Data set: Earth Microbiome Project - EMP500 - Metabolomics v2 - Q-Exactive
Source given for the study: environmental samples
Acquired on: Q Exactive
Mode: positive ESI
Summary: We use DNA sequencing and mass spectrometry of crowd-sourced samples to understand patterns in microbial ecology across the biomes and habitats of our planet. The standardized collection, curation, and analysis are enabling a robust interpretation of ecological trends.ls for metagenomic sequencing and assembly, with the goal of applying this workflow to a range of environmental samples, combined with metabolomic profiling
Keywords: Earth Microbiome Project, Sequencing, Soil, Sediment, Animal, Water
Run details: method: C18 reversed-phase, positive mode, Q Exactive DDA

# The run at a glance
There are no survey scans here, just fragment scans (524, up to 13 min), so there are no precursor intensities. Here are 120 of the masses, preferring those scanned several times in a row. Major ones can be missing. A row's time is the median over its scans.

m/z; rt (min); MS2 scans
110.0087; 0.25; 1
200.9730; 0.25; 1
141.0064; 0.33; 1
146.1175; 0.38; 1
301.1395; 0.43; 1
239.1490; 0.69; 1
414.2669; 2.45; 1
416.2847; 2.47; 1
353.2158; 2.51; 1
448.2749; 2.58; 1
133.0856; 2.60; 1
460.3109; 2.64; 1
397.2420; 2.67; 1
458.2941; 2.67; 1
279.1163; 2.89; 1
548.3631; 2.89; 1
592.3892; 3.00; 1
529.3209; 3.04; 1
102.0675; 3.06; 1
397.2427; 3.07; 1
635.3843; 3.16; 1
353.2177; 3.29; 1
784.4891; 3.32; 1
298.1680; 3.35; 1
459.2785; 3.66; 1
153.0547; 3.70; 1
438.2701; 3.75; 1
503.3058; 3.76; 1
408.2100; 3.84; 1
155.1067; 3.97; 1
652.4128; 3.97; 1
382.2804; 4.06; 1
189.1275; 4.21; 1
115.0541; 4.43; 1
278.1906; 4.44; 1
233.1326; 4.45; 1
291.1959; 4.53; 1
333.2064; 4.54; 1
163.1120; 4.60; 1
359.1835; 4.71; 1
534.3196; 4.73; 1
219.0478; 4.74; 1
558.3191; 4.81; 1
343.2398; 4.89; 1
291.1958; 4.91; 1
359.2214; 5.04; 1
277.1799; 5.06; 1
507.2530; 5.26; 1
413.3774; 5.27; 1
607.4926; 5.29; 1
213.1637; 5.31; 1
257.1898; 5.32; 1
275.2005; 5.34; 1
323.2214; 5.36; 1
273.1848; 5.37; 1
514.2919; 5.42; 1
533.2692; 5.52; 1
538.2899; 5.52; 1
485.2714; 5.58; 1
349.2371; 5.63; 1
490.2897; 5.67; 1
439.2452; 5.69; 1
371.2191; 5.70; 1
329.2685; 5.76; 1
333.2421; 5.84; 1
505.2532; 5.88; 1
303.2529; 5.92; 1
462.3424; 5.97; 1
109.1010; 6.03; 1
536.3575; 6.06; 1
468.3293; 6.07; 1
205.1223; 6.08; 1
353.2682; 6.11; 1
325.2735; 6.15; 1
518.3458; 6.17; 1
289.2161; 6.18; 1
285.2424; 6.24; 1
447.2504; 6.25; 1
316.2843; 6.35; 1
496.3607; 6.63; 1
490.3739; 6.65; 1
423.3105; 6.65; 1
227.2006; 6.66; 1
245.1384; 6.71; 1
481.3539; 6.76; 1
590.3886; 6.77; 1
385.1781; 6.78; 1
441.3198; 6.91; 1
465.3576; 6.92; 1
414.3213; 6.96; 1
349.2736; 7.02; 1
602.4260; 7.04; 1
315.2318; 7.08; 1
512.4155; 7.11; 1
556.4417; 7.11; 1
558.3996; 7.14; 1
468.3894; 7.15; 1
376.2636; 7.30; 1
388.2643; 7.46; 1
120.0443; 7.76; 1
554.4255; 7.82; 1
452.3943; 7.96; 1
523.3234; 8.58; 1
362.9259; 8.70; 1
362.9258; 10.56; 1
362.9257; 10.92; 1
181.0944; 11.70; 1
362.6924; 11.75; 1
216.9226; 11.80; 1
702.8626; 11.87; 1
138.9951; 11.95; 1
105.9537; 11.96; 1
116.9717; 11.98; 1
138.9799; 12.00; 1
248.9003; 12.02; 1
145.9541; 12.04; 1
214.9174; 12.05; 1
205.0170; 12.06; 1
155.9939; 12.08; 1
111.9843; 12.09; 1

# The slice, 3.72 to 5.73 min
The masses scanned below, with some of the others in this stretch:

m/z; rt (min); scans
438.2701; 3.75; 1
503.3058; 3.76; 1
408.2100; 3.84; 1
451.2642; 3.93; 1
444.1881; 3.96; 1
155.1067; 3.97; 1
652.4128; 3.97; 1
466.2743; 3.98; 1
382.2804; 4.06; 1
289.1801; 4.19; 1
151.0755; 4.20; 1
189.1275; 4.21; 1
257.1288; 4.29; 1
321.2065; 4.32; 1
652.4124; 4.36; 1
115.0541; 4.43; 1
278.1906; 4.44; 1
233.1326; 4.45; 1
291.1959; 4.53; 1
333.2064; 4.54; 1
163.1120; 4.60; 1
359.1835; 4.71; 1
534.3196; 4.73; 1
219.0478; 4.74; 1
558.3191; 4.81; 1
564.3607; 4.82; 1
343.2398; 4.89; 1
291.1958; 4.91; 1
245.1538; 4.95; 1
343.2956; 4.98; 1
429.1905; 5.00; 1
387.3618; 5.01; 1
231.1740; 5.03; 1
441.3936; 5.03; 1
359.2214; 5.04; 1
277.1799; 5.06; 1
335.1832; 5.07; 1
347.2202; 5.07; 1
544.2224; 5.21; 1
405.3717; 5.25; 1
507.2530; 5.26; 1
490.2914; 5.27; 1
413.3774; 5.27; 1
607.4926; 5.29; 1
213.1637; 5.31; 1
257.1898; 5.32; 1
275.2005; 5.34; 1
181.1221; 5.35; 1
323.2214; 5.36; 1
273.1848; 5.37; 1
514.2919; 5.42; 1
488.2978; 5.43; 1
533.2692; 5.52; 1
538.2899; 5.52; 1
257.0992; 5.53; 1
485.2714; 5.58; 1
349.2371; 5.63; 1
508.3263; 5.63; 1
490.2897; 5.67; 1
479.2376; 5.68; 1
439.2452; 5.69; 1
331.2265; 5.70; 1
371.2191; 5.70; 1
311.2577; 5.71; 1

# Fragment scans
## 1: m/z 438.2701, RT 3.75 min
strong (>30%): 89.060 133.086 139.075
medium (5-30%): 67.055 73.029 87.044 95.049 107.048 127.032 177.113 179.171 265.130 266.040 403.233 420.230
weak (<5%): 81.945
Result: Tentative formulas, best first: C20H40NO9+ 0.70. If right, neutral C20H36O9, [M+NH4]+. Assuming C20H40NO9+: fragment formulas: 403.233 C20H35O8+, 177.113 C8H17O4+, 139.075 C8H11O2+, 133.086 C6H13O3+, 107.048 C7H7O+, 95.049 C6H7O+, 89.060 C4H9O2+, 87.044 C4H7O2+, 73.029 C3H5O2+, 67.055 C5H7+.

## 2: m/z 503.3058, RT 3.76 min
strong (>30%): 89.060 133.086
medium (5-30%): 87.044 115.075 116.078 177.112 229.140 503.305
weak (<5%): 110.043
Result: undecaethylene glycol, OCCOCCOCCOCCOCCOCCOCCOCCOCCOCCOCCO or a close isomer (C22H46O12, [M+H]+). Likely class: Organooxygen compounds.
Ranked candidates for C22H46O12 [M+H]+:
- undecaethylene glycol, OCCOCCOCCOCCOCCOCCOCCOCCOCCOCCOCCO: 0.46
- not listed: 0.54
Fragment ions:
- 87.044 = C4H7O2+
- 89.060 = C4H9O2+
- 115.075 = C6H11O2+
- 133.086 = C6H13O3+
- 177.112 = C8H17O4+
- 503.305 = C22H47O12+ (precursor)

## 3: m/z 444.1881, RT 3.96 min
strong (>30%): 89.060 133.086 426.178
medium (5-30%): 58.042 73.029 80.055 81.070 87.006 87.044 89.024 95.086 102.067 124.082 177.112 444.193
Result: Losses from the precursor: H2O to 426.178. Low-mass fragments fit 133.086 C6H13O3+, 95.086 C7H11+, 89.060 C4H9O2+, 89.024 C3H5O3+, 87.044 C4H7O2+, 81.070 C6H9+, 73.029 C3H5O2+. Tentative formulas, best first: C19H31N3O7P+ 0.11.

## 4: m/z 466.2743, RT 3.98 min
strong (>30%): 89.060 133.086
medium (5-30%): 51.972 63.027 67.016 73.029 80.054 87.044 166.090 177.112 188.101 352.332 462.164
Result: Low-mass fragments fit 133.086 C6H13O3+, 89.060 C4H9O2+, 87.044 C4H7O2+, 73.029 C3H5O2+.

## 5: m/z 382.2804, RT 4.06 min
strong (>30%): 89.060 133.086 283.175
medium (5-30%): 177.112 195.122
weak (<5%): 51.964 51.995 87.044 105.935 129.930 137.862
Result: Tentative formulas, best first: C18H40NO7+ 0.60. If right, neutral C18H36O7, [M+NH4]+. Assuming C18H40NO7+: peaks explained: 283.175 C12H27O7+, 195.122 C8H19O5+, 177.112 C8H17O4+, 133.086 C6H13O3+, 89.060 C4H9O2+, 87.044 C4H7O2+.

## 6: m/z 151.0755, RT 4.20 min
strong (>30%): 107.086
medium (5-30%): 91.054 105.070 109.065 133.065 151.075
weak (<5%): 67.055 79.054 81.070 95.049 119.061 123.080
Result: The ion is C9H11O2+. Likely class: Benzene and substituted derivatives.
Fragment ions:
- 79.054 = C6H7+ (C3H4O2 lost)
- 91.054 = C7H7+ (C2H4O2 lost)
- 105.070 = C8H9+ (CH2O2 lost)
- 107.086 = C8H11+ (CO2 lost)
- 109.065 = C7H9O+ (C2H2O lost)
- 133.065 = C9H9O+ (H2O lost)
- 151.075 = C9H11O2+ (precursor)

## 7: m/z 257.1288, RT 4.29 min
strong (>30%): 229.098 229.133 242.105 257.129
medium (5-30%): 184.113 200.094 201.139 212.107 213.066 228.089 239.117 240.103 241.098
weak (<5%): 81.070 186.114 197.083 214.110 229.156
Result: The ion is C15H17N2O2+.
Fragment ions:
- 81.070 = C6H9+
- 184.113 = C13H14N+ (C2H3NO2 lost)
- 200.094 = C12H12N2O+•
- 201.139 = C13H17N2+ (C2O2 lost)
- 212.107 = C14H14NO+ (CH3NO lost)
- 213.066 = C12H9N2O2+ (C3H8 lost)
- 228.089 = C13H12N2O2+•
- 229.133 = C14H17N2O+ (CO lost)
- 239.117 = C15H15N2O+ (H2O lost)
- 241.098 = C14H13N2O2+ (CH4 lost)
- 242.105 = C14H14N2O2+•
- 257.129 = C15H17N2O2+ (precursor)

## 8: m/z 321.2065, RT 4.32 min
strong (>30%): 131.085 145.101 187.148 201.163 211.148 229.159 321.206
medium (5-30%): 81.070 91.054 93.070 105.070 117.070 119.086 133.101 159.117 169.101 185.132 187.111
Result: C19H29O4+; most likely C19H28O4 as [M+H]+. No structure assigned.
Fragment ions:
- 81.070 = C6H9+
- 91.054 = C7H7+
- 93.070 = C7H9+
- 105.070 = C8H9+
- 117.070 = C9H9+
- 119.086 = C9H11+
- 131.085 = C10H11+
- 133.101 = C10H13+
- 145.101 = C11H13+
- 159.117 = C12H15+
- 169.101 = C13H13+
- 185.132 = C14H17+
- 187.111 = C13H15O+
- 187.148 = C14H19+
- 201.163 = C15H21+
- 211.148 = C16H19+
- 229.159 = C16H21O+ (C3H8O3 lost)
- 321.206 = C19H29O4+ (precursor)

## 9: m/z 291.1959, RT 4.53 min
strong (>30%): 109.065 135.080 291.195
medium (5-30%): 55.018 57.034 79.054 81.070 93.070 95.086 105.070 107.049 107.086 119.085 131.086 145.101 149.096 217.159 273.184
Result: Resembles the [M+H-H2O]+ spectrum of FA 18:3;O (m/z 277.2162); the precursor differs by +O -H2. That gives C18H27O3+. The link is tentative.
Fragment ions:
- 79.054 = C6H7+
- 81.070 = C6H9+
- 93.070 = C7H9+
- 95.086 = C7H11+
- 105.070 = C8H9+
- 107.049 = C7H7O+
- 107.086 = C8H11+
- 109.065 = C7H9O+
- 119.085 = C9H11+
- 131.086 = C10H11+
- 135.080 = C9H11O+
- 145.101 = C11H13+
- 149.096 = C10H13O+
- 273.184 = C18H25O2+ (H2O lost)
- 291.195 = C18H27O3+ (precursor)

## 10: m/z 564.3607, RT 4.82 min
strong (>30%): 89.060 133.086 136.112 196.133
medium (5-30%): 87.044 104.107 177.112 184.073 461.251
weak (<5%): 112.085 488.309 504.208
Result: Best ion formula, uncertain: C24H54NO13+. This scan alone may not settle the call.
Fragment ions:
- 87.044 = C4H7O2+
- 89.060 = C4H9O2+
- 133.086 = C6H13O3+
- 177.112 = C8H17O4+
- 196.133 = C11H18NO2+

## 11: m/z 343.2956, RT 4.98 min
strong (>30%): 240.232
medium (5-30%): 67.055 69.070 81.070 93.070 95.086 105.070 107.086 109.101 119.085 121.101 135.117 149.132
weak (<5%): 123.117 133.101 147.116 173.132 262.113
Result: The ion is C19H39N2O3+. Likely class: Carboxylic acids and derivatives.
Fragment ions:
- 67.055 = C5H7+
- 69.070 = C5H9+
- 81.070 = C6H9+
- 93.070 = C7H9+
- 95.086 = C7H11+
- 105.070 = C8H9+
- 107.086 = C8H11+
- 109.101 = C8H13+
- 119.085 = C9H11+
- 121.101 = C9H13+
- 123.117 = C9H15+
- 133.101 = C10H13+
- 135.117 = C10H15+
- 149.132 = C11H17+
- 240.232 = C15H30NO+

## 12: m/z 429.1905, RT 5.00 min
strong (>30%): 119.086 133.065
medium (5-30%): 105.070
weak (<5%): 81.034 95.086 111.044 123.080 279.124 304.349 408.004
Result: Best ion formula, uncertain: C24H29O7+.
Fragment ions:
- 105.070 = C8H9+
- 119.086 = C9H11+
- 133.065 = C9H9O+

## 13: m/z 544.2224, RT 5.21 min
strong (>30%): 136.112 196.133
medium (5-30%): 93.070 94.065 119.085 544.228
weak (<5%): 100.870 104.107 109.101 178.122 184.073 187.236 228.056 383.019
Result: Tentative formulas, best first: C21H38NO15+ 0.53. Assuming C21H38NO15+: fragment formulas: 196.133 C11H18NO2+, 178.122 C11H16NO+, 119.085 C9H11+, 109.101 C8H13+, 93.070 C7H9+.

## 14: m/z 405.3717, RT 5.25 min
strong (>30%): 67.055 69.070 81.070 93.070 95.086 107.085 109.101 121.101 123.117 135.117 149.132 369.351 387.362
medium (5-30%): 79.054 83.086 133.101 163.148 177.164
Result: C27H49O2+; most likely C27H48O2 as [M+H]+. No structure assigned. Likely class: Fatty Acyls.
Fragment ions:
- 67.055 = C5H7+
- 69.070 = C5H9+
- 79.054 = C6H7+
- 81.070 = C6H9+
- 83.086 = C6H11+
- 93.070 = C7H9+
- 95.086 = C7H11+
- 107.085 = C8H11+
- 109.101 = C8H13+
- 121.101 = C9H13+
- 123.117 = C9H15+
- 133.101 = C10H13+
- 135.117 = C10H15+
- 149.132 = C11H17+
- 163.148 = C12H19+
- 177.164 = C13H21+
- 369.351 = C27H45+ (2 H2O lost)
- 387.362 = C27H47O+ (H2O lost)

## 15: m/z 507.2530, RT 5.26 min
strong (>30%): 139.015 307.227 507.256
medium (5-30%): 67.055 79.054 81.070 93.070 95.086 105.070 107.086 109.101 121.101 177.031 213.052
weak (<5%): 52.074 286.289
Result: Low-mass fragments fit 121.101 C9H13+, 109.101 C8H13+, 107.086 C8H11+, 105.070 C8H9+, 95.086 C7H11+, 93.070 C7H9+, 81.070 C6H9+, 79.054 C6H7+, 67.055 C5H7+.

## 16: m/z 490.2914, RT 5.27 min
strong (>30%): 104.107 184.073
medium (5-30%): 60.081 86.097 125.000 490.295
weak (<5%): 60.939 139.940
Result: Lipid: LPC 16:3 (C24H44NO7P, [M+H]+).
Fragment ions:
- 60.081 = C3H10N+
- 86.097 = C5H12N+
- 104.107 = C5H14NO+
- 125.000 = C2H6O4P+
- 184.073 = C5H15NO4P+
- 490.295 = C24H45NO7P+ (precursor)

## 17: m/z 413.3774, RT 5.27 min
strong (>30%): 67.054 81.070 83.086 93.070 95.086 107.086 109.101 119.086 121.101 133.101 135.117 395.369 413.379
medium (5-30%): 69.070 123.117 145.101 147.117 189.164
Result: C29H49O+; most likely C29H48O as [M+H]+. No structure assigned. Likely class: Steroids and steroid derivatives.
Fragment ions:
- 67.054 = C5H7+
- 69.070 = C5H9+
- 81.070 = C6H9+
- 83.086 = C6H11+
- 93.070 = C7H9+
- 95.086 = C7H11+
- 107.086 = C8H11+
- 109.101 = C8H13+
- 119.086 = C9H11+
- 121.101 = C9H13+
- 123.117 = C9H15+
- 133.101 = C10H13+
- 135.117 = C10H15+
- 145.101 = C11H13+
- 147.117 = C11H15+
- 189.164 = C14H21+
- 413.379 = C29H49O+ (precursor)

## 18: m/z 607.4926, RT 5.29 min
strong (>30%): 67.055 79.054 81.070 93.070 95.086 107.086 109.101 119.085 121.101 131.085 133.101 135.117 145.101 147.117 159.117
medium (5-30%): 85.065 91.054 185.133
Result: Best formula C37H66O6 as [M+H]+; not identified further.
Fragment ions:
- 67.055 = C5H7+
- 79.054 = C6H7+
- 81.070 = C6H9+
- 85.065 = C5H9O+
- 91.054 = C7H7+
- 93.070 = C7H9+
- 95.086 = C7H11+
- 107.086 = C8H11+
- 109.101 = C8H13+
- 119.085 = C9H11+
- 121.101 = C9H13+
- 131.085 = C10H11+
- 133.101 = C10H13+
- 135.117 = C10H15+
- 145.101 = C11H13+
- 147.117 = C11H15+
- 159.117 = C12H15+
- 185.133 = C14H17+

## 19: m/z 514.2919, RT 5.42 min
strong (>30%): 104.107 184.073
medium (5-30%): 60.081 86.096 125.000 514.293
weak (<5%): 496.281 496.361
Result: Level 3: LPC 18:5 | C26H44NO7P | [M+H]+.
Fragment ions:
- 60.081 = C3H10N+
- 86.096 = C5H12N+
- 104.107 = C5H14NO+
- 125.000 = C2H6O4P+
- 184.073 = C5H15NO4P+
- 496.281 = C26H43NO6P+ (H2O lost)
- 514.293 = C26H45NO7P+ (precursor)

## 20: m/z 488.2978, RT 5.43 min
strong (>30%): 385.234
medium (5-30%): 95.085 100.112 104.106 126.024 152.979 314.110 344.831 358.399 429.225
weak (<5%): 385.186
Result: Best ion formula, uncertain: C26H43NNaO6+.
Fragment ions:
- 95.085 = C7H11+
- 100.112 = C6H14N+
- 104.106 = C5H14NO+
- 152.979 = C4H2NaO5+
- 385.234 = C22H34NaO4+
- 429.225 = C23H34NaO6+ (C3H9N lost)

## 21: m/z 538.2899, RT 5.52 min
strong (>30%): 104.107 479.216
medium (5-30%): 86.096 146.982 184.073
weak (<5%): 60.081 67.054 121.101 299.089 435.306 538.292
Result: Tentatively the lipid LPC 18:4 (C26H46NO7P, [M+Na]+).
Fragment ions:
- 86.096 = C5H12N+
- 104.107 = C5H14NO+
- 146.982 = C2H5NaO4P+
- 479.216 = C23H37NaO7P+ (C3H9N lost)
- 538.292 = C26H46NNaO7P+ (precursor)

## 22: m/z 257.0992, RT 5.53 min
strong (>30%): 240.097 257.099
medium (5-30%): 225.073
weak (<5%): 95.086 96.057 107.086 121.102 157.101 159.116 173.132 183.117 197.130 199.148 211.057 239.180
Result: C16H17OS+; most likely C16H16OS as [M+H]+. No structure assigned.
Ranked candidates for C16H16OS [M+H]+:
- 3-ethyl-8-methyl-6H-benzo[c]thiochromene 5-oxide, CCc1ccc2c(c1)S(=O)Cc1cc(C)ccc1-2: 0.04
- 2,9,9-trimethylthioxanthene 10-oxide, Cc1ccc2c(c1)C(C)(C)c1ccccc1S2=O: 0.03
- CCc1ccc2c(c1)S(=O)c1cc(CC)ccc1-2 (in silico): 0.03
- not listed: 0.90
Fragment ions:
- 225.073 = C15H13S+ (CH4O lost)
- 240.097 = C16H16S+•
- 257.099 = C16H17OS+ (precursor)

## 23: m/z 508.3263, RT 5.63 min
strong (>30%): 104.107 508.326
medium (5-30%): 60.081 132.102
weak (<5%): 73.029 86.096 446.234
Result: The ion is C28H46NO7+.
Fragment ions:
- 60.081 = C3H10N+
- 86.096 = C5H12N+
- 104.107 = C5H14NO+
- 132.102 = C6H14NO2+
- 508.326 = C28H46NO7+ (precursor)

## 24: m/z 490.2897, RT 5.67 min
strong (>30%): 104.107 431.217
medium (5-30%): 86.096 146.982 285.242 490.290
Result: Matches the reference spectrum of LPC 14:0: C22H46NO7P, ion [M+Na]+. (lysophosphatidylcholine).
Fragment ions:
- 86.096 = C5H12N+
- 104.107 = C5H14NO+
- 146.982 = C2H5NaO4P+
- 285.242 = C17H33O3+
- 431.217 = C19H37NaO7P+ (C3H9N lost)
- 490.290 = C22H46NNaO7P+ (precursor)

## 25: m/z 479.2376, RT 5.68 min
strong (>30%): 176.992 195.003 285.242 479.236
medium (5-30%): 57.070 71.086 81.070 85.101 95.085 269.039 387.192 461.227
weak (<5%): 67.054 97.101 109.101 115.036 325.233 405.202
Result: Tentatively the lipid LPG 14:0 (C20H41O9P, [M+Na]+).
Fragment ions:
- 57.070 = C4H9+
- 67.054 = C5H7+
- 71.086 = C5H11+
- 81.070 = C6H9+
- 85.101 = C6H13+
- 95.085 = C7H11+
- 109.101 = C8H13+
- 115.036 = C3H8NaO3+
- 176.992 = C3H7NaO5P+
- 195.003 = C3H9NaO6P+
- 269.039 = C6H15NaO8P+
- 285.242 = C17H33O3+
- 387.192 = C17H33NaO6P+ (C3H8O3 lost)
- 461.227 = C20H39NaO8P+ (H2O lost)
- 479.236 = C20H41NaO9P+ (precursor)

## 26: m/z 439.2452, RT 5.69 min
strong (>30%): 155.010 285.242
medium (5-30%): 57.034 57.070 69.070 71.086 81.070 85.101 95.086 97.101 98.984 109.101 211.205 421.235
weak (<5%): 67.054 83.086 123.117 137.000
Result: Elutes with scan 25, and together they fit one molecule, C20H41O9P, as [M+Na]+ there and [M+H-H2O]+ here. The ion is then C20H40O8P+.
Fragment ions:
- 57.034 = C3H5O+
- 57.070 = C4H9+
- 69.070 = C5H9+
- 71.086 = C5H11+
- 81.070 = C6H9+
- 85.101 = C6H13+
- 95.086 = C7H11+
- 97.101 = C7H13+
- 98.984 = H4O4P+
- 109.101 = C8H13+
- 123.117 = C9H15+
- 137.000 = C3H6O4P+
- 155.010 = C3H8O5P+
- 211.205 = C14H27O+
- 285.242 = C17H33O3+
- 421.235 = C20H38O7P+ (H2O lost)

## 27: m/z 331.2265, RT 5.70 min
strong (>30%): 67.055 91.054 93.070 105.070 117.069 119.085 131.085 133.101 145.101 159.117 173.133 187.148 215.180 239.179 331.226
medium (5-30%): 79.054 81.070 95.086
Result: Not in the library, but it fragments like FA 22:6 offset by +1.9793 = +O -CH2. Formula C21H30O3, [M+H]+. The formula is firmer than the structure.
Fragment ions:
- 67.055 = C5H7+
- 79.054 = C6H7+
- 81.070 = C6H9+
- 91.054 = C7H7+
- 93.070 = C7H9+
- 95.086 = C7H11+
- 105.070 = C8H9+
- 117.069 = C9H9+
- 119.085 = C9H11+
- 131.085 = C10H11+
- 133.101 = C10H13+
- 145.101 = C11H13+
- 159.117 = C12H15+
- 173.133 = C13H17+
- 187.148 = C14H19+
- 215.180 = C16H23+
- 331.226 = C21H31O3+ (precursor)

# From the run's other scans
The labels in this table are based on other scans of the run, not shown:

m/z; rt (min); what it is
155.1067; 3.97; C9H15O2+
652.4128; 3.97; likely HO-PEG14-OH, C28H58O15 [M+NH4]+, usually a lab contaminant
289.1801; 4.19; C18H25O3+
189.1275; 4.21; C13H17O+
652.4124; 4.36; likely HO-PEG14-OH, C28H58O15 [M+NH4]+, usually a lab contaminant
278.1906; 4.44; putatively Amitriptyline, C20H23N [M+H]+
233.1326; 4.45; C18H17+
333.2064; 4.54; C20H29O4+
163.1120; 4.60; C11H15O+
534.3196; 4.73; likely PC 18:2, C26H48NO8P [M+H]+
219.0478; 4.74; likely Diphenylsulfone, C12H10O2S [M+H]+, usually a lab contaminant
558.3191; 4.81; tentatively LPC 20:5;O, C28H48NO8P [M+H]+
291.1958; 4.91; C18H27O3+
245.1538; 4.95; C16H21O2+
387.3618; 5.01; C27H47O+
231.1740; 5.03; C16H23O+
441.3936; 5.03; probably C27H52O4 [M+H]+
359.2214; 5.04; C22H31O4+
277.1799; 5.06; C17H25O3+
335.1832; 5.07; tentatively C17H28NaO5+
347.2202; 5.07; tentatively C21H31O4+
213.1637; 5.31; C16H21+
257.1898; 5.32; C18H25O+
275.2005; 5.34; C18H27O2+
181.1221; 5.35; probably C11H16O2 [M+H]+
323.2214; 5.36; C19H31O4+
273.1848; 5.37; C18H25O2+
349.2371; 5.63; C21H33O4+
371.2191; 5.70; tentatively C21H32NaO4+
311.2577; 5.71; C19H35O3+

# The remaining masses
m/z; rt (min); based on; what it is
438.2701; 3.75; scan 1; unlabelled
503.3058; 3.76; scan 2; undecaethylene glycol or an isomer, C22H46O12 [M+H]+, usually a lab contaminant
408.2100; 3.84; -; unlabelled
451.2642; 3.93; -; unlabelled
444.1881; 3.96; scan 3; unlabelled
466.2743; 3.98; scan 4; unlabelled
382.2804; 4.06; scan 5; unlabelled
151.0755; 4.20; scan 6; C9H11O2+
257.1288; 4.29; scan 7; C15H17N2O2+
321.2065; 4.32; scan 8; probably C19H28O4 [M+H]+
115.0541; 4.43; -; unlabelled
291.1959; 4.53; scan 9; C18H27O3+
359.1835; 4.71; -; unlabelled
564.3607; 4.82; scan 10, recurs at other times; tentatively C24H54NO13+ (perhaps background, or a peak's tail)
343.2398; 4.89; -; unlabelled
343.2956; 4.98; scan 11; C19H39N2O3+
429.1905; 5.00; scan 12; tentatively C24H29O7+
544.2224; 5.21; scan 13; unlabelled
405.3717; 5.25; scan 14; probably C27H48O2 [M+H]+
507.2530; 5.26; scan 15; unlabelled
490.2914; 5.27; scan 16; LPC 16:3, C24H44NO7P [M+H]+
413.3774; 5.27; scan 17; probably C29H48O [M+H]+
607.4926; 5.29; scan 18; probably C37H66O6 [M+H]+
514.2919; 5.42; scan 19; LPC 18:5, C26H44NO7P [M+H]+
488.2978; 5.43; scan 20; tentatively C26H43NNaO6+
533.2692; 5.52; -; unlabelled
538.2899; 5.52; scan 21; tentatively LPC 18:4, C26H46NO7P [M+Na]+
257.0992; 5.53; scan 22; probably C16H16OS [M+H]+
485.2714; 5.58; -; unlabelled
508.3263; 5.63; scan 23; C28H46NO7+
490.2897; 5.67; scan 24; putatively LPC 14:0, C22H46NO7P [M+Na]+
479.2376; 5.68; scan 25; tentatively LPG 14:0, C20H41O9P [M+Na]+
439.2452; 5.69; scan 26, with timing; probably [M+H-H2O]+ of the molecule that gives 479.2376 (tentatively LPG 14:0)
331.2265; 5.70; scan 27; probably C21H30O3 [M+H]+

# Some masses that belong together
- At 5.68 min, 2 masses probably come from one molecule, tentatively LPG 14:0 (C20H41O9P): 479.2376 [M+Na]+ and 439.2452 [M+H-H2O]+.